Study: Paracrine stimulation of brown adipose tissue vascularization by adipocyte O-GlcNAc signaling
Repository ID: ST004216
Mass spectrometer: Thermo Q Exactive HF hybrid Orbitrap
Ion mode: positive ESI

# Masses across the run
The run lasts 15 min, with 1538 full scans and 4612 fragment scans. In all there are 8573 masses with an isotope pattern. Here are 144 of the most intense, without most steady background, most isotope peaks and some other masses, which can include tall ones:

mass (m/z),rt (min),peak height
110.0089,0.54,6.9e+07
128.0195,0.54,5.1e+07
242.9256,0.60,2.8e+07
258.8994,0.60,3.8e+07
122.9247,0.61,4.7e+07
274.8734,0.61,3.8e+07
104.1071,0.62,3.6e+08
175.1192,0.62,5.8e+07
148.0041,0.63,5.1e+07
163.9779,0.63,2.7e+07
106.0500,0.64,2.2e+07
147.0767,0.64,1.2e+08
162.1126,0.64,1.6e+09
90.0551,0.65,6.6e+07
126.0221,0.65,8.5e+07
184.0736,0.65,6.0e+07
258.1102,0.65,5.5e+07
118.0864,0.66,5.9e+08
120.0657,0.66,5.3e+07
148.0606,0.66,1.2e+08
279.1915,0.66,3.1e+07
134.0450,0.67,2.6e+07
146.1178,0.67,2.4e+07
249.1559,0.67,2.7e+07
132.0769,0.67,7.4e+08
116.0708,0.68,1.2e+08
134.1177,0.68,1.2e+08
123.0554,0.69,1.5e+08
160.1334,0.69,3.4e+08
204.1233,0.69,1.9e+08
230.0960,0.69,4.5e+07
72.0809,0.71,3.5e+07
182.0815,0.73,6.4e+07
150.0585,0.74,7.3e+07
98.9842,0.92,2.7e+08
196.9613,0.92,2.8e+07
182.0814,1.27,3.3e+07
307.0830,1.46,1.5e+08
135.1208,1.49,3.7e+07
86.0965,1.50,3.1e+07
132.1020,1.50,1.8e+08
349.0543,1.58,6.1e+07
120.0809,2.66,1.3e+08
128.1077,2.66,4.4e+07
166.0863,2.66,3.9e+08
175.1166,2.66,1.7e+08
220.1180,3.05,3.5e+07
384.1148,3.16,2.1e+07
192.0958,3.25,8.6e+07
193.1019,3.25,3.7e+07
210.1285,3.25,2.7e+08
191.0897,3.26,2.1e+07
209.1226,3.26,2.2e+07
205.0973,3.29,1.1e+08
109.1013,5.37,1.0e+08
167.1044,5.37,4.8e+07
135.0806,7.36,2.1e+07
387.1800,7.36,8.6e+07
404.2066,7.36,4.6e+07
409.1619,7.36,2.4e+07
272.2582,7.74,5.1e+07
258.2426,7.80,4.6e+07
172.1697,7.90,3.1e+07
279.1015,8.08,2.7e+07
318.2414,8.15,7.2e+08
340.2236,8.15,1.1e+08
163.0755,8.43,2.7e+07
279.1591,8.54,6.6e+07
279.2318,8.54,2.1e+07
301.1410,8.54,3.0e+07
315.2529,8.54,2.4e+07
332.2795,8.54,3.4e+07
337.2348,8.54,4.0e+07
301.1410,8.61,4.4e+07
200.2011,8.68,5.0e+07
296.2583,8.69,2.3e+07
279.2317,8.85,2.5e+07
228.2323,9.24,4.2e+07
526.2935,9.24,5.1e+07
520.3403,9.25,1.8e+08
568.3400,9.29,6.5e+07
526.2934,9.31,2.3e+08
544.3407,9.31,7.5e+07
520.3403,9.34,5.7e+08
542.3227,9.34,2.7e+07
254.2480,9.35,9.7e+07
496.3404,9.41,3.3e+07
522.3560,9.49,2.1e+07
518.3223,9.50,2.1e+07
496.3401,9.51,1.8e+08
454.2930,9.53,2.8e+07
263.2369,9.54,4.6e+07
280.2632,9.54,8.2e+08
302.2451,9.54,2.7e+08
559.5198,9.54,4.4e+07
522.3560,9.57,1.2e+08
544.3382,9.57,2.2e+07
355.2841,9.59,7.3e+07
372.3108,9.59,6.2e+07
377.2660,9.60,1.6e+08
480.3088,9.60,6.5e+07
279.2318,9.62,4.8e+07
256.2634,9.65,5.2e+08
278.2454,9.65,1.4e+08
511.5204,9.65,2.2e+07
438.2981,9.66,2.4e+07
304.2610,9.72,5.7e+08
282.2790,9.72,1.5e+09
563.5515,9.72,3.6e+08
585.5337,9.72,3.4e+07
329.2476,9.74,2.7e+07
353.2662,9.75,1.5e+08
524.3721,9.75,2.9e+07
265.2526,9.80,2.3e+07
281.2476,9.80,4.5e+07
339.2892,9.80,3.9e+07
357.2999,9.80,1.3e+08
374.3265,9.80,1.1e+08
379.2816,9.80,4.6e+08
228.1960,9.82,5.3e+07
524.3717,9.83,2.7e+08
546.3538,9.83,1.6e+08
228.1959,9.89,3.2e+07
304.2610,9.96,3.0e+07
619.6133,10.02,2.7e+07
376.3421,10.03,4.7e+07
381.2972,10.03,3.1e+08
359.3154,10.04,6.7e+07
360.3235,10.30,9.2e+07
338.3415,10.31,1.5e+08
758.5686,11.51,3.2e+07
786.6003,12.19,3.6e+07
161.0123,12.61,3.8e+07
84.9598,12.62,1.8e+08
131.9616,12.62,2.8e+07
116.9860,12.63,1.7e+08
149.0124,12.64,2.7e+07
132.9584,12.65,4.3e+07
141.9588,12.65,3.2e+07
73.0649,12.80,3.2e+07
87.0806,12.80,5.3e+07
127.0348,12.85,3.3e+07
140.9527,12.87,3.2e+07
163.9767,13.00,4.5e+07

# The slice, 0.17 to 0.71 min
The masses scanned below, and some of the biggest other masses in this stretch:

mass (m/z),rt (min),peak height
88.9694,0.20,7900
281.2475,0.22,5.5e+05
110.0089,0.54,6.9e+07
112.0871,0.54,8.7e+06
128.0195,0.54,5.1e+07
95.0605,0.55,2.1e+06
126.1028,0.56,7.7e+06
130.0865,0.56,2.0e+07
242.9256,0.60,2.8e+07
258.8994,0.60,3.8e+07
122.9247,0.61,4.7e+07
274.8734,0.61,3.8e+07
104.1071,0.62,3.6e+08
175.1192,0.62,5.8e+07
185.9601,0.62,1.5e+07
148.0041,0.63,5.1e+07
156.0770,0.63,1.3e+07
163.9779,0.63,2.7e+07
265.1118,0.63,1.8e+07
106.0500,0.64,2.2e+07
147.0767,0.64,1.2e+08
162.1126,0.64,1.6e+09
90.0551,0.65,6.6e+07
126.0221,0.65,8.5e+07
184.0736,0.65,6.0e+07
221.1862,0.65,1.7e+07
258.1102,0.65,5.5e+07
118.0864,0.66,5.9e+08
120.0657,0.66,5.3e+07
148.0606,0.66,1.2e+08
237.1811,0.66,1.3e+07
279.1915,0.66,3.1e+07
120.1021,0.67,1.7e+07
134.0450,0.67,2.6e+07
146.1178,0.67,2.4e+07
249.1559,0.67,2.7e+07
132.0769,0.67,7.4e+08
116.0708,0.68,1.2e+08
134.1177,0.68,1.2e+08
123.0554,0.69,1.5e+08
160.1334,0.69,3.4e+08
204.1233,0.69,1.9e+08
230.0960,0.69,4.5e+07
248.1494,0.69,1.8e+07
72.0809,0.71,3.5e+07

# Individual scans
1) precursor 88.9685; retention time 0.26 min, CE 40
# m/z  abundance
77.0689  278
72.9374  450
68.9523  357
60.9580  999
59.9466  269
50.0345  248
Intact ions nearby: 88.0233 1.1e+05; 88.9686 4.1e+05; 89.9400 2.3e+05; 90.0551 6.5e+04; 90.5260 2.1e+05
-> Likely inorganic or metal-containing ion. Confidence 0.80.

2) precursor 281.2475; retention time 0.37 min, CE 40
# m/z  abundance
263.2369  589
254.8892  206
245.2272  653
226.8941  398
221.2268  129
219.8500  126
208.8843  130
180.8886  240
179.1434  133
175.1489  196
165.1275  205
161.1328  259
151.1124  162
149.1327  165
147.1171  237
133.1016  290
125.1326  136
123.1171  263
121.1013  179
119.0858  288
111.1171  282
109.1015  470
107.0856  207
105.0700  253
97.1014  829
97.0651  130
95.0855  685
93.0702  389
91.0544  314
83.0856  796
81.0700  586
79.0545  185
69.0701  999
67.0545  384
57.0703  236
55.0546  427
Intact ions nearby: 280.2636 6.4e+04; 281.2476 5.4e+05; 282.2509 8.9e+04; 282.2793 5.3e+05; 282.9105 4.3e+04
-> Ion formula C18H33O2+; adduct and structure open. Confidence 1.00. Class: Fatty Acyls.
Annotated peaks:
  263.2369 C18H31O+ (H2O lost)
  245.2272 C18H29+ (2 H2O lost)
  221.2268 C16H29+ (C2H4O2 lost)
  179.1434 C12H19O+
  165.1275 C11H17O+
  151.1124 C10H15O+
  149.1327 C11H17+
  147.1171 C11H15+
  133.1016 C10H13+
  125.1326 C9H17+
  123.1171 C9H15+
  121.1013 C9H13+
  119.0858 C9H11+
  111.1171 C8H15+
  109.1015 C8H13+
  107.0856 C8H11+
  105.0700 C8H9+
  97.1014 C7H13+
  97.0651 C6H9O+
  95.0855 C7H11+
  93.0702 C7H9+
  91.0544 C7H7+
  83.0856 C6H11+
  81.0700 C6H9+
  79.0545 C6H7+
  69.0701 C5H9+
  67.0545 C5H7+
  57.0703 C4H9+
  55.0546 C4H7+

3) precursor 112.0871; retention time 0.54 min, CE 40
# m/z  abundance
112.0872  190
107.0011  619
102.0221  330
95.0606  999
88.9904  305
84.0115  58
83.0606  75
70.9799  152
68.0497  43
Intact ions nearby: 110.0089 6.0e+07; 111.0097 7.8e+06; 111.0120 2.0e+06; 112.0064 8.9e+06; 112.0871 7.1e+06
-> Tentatively Histamine, NCCc1c[nH]cn1 (C5H9N3, [M+H]+). Much of the strong signal is not assigned to this ion. The spectrum may be mixed.

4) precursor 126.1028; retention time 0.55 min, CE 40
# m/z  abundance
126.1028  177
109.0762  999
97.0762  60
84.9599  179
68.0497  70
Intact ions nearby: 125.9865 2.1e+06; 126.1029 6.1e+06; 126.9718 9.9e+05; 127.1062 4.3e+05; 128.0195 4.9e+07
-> Ion formula C6H12N3+; adduct and structure open. Confidence 1.00. Class: Organonitrogen compounds.
Annotated peaks:
  126.1028 precursor
  109.0762 C6H9N2+ (NH3 lost)
  97.0762 C5H9N2+ (CH3N lost)
  68.0497 C4H6N+ (C2H6N2 lost)

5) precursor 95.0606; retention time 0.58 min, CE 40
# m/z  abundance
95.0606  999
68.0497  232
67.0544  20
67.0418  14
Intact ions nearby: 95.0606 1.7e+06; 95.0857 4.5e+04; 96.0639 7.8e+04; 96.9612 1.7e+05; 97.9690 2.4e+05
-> Elutes with scan 3, and the two masses fit one molecule, C5H9N3, as [M+H]+ there and [M+H-NH3]+ here. The ion is then C5H7N2+.
Annotated peaks:
  95.0606 precursor
  68.0497 C4H6N+ (HCN lost)

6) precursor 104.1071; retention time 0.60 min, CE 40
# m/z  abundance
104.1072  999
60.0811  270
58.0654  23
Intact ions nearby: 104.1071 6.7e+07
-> Ion formula C5H14NO+; adduct and structure open. Confidence 1.00. Class: Organonitrogen compounds. Possibly formed in the source.
Annotated peaks:
  104.1072 precursor
  60.0811 C3H10N+ (C2H4O lost)
  58.0654 C3H8N+ (C2H6O lost)

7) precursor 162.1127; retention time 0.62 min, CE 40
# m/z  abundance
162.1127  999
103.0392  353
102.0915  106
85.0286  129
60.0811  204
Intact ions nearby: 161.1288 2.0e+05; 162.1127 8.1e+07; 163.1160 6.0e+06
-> Ion formula C7H16NO3+; adduct and structure open. Confidence 1.00.
Annotated peaks:
  162.1127 precursor
  103.0392 C4H7O3+ (C3H9N lost)
  102.0915 C5H12NO+ (C2H4O2 lost)
  85.0286 C4H5O2+
  60.0811 C3H10N+

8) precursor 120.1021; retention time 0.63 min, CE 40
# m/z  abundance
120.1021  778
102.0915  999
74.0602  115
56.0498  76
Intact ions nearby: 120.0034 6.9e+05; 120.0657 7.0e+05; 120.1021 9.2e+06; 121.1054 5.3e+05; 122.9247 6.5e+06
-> Ion formula C5H14NO2+; adduct and structure open. Confidence 1.00.
Annotated peaks:
  120.1021 precursor
  102.0915 C5H12NO+ (H2O lost)
  74.0602 C3H8NO+ (C2H6O lost)
  56.0498 C3H6N+

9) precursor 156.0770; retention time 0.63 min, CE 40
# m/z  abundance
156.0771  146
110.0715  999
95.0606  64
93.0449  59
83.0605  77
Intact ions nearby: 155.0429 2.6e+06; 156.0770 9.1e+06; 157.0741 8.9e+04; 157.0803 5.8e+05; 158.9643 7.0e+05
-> C6H9N3O2, seen as [M+H]+. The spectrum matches histidine, NC(Cc1cnc[nH]1)C(=O)O (MSI level 2). Class: Organic acids and derivatives > Carboxylic acids and derivatives.
Annotated peaks:
  156.0771 precursor
  110.0715 C5H8N3+ histidine immonium
  95.0606 C5H7N2+ (CH3NO2 lost)
  93.0449 C5H5N2+ (CH5NO2 lost)
  83.0605 C4H7N2+ from *Cc1cnc[nH]1

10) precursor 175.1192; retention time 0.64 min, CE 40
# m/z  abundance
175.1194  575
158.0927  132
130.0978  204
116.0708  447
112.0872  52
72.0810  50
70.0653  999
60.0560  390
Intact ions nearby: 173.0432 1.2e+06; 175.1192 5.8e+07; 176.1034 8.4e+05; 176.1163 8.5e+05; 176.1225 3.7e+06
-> Putatively Arginine (C6H14N4O2, [M+H]+): N=C(N)NCCCC(N)C(=O)O. Compound class: Carboxylic acids and derivatives.
Annotated peaks:
  175.1194 precursor
  158.0927 C6H12N3O2+ (NH3 lost)
  130.0978 C5H12N3O+ (CH3NO lost)
  116.0708 C5H10NO2+ from *CCCC(N)C(=O)O
  112.0872 C5H10N3+ (CH5NO2 lost)
  72.0810 C4H10N+
  70.0653 C4H8N+

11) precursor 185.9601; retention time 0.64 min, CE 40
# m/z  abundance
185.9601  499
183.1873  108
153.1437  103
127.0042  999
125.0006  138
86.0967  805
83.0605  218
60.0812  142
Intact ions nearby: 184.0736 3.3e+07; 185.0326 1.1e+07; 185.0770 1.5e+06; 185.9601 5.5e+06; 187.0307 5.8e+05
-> Ion formula probably C2H6KNNaO3S+. Another ion of the same compound would help confirm this.

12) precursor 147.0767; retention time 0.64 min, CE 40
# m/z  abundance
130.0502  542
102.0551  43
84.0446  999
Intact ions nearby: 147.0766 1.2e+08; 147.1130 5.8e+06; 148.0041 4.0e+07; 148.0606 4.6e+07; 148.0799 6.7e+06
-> [M+H]+, C5H10N2O3, N=C(O)CCC(N)C(=O)O, Glutamine [level 2]. Class: Carboxylic acids and derivatives.
Annotated peaks:
  130.0502 C5H8NO3+ (NH3 lost)
  102.0551 C4H8NO2+ (CH3NO lost)
  84.0446 C4H6NO+ (CH5NO2 lost)

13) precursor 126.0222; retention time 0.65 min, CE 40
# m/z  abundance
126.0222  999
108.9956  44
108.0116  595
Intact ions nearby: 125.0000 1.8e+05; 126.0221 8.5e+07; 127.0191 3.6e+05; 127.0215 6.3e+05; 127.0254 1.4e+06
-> Ion formula C2H8NO3S+; adduct and structure open. Confidence 1.00.
Candidates for C2H7NO3S [M+H]+, with the chance of each:
  Taurine, NCCS(=O)(=O)O 0.18
  none of these 0.82
Annotated peaks:
  126.0222 precursor
  108.9956 C2H5O3S+ (NH3 lost)
  108.0116 C2H6NO2S+ (H2O lost)

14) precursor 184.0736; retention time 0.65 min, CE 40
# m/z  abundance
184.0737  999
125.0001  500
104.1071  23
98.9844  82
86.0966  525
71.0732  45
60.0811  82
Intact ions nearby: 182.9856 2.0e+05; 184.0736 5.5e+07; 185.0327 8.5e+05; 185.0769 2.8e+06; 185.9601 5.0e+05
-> Ion C7H15KNO2+, likely [M+K]+ of C7H15NO2; structure open. Another ion of the same compound would help confirm this. Confidence 0.77.
Annotated peaks:
  184.0737 precursor
  125.0001 C4H6KO2+ (C3H9N lost)
  104.1071 C5H14NO+ (C2HKO lost)
  98.9844 C2H4KO2+ (C5H11N lost)
  86.0966 C5H12N+ (C2H3KO2 lost)
  60.0811 C3H10N+

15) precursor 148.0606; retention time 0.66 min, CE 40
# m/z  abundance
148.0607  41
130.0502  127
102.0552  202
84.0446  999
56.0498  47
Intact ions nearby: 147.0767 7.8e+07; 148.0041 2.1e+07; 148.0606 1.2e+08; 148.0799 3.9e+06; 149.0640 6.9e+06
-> glutamic acid, C5H9NO4, [M+H]+, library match (level 2). SMILES NC(CCC(=O)O)C(=O)O. (Organic acids and derivatives > Carboxylic acids and derivatives).
Annotated peaks:
  148.0607 precursor
  130.0502 C5H8NO3+ (H2O lost)
  102.0552 C4H8NO2+ (CH2O2 lost)
  84.0446 C4H6NO+ (CH2O2 + H2O lost)
  56.0498 C3H6N+ (C2H4O4 lost)

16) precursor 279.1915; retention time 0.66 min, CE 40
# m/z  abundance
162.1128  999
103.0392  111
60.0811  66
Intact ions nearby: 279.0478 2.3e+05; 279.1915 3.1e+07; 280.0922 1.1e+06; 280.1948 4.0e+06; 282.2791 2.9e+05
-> Ion formula probably C12H27N2O5+. Another ion of the same compound would help confirm this. Confidence 0.79.
Annotated peaks:
  162.1128 C7H16NO3+
  103.0392 C4H7O3+
  60.0811 C3H10N+

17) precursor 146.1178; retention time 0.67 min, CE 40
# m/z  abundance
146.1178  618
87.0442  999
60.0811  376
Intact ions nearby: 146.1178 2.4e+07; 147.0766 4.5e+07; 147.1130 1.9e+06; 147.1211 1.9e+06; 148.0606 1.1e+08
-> Comes out with scan 14, and together they fit one molecule, C7H15NO2, as [M+K]+ there and [M+H]+ here. The ion is then C7H16NO2+.
Annotated peaks:
  146.1178 precursor
  87.0442 C4H7O2+ (C3H9N lost)
  60.0811 C3H10N+ (C4H6O2 lost)

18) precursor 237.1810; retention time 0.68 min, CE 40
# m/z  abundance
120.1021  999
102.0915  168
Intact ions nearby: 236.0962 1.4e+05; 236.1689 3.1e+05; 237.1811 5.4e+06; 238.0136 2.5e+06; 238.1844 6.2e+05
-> Ion formula C10H25N2O4+; adduct and structure open. A better scan would help confirm this. Confidence 0.93.
Annotated peaks:
  120.1021 C5H14NO2+
  102.0915 C5H12NO+

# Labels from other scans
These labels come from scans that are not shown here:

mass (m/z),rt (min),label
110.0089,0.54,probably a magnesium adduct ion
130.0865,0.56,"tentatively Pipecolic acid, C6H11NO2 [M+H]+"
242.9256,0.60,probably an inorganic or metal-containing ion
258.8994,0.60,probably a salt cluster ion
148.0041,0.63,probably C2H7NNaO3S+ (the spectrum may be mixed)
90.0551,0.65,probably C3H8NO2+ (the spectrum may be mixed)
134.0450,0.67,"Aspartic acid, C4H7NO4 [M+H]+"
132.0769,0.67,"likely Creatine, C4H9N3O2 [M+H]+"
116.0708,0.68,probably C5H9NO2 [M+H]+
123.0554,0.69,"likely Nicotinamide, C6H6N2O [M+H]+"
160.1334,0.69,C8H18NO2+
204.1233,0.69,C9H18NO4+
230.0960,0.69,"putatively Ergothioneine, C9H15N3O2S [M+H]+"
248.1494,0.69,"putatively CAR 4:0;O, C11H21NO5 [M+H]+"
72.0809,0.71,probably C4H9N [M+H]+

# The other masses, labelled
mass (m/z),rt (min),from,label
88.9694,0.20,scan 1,probably an inorganic or metal-containing ion
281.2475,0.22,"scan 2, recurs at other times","C18H33O2+ (perhaps background, or a peak's tail)"
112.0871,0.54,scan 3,"tentatively Histamine, C5H9N3 [M+H]+ (the spectrum may be mixed)"
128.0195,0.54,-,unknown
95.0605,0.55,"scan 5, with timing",probably [M+H-NH3]+ of the molecule that gives 112.0871 (tentatively Histamine)
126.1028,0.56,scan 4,C6H12N3+
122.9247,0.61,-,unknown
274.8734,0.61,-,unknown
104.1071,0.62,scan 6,C5H14NO+
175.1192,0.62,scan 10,"putatively Arginine, C6H14N4O2 [M+H]+"
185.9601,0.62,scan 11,tentatively C2H6KNNaO3S+
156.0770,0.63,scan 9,"putatively histidine, C6H9N3O2 [M+H]+"
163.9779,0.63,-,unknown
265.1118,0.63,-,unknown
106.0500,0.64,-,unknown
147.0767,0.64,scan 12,"putatively Glutamine, C5H10N2O3 [M+H]+"
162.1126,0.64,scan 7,C7H16NO3+
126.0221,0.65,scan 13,C2H8NO3S+
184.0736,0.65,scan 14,probably C7H15NO2 [M+K]+
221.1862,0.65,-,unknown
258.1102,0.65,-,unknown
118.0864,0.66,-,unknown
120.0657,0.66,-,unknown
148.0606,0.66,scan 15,"putatively glutamic acid, C5H9NO4 [M+H]+"
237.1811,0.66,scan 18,probably C10H25N2O4+
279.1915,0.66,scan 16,tentatively C12H27N2O5+
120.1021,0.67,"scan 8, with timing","C5H14NO2+, probably an in-source fragment of the molecule that gives 237.1811 (C10H25N2O4+)"
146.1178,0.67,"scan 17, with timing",probably [M+H]+ of the molecule that gives 184.0736 (C7H15NO2)
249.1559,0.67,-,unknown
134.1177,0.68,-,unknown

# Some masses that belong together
- At 0.54 min, 2 masses probably come from one molecule, tentatively Histamine (C5H9N3): 112.0871 [M+H]+ and 95.0605 [M+H-NH3]+.
- At 0.65 min, 2 masses probably come from one molecule, C7H15NO2: 184.0736 [M+K]+ and 146.1178 [M+H]+.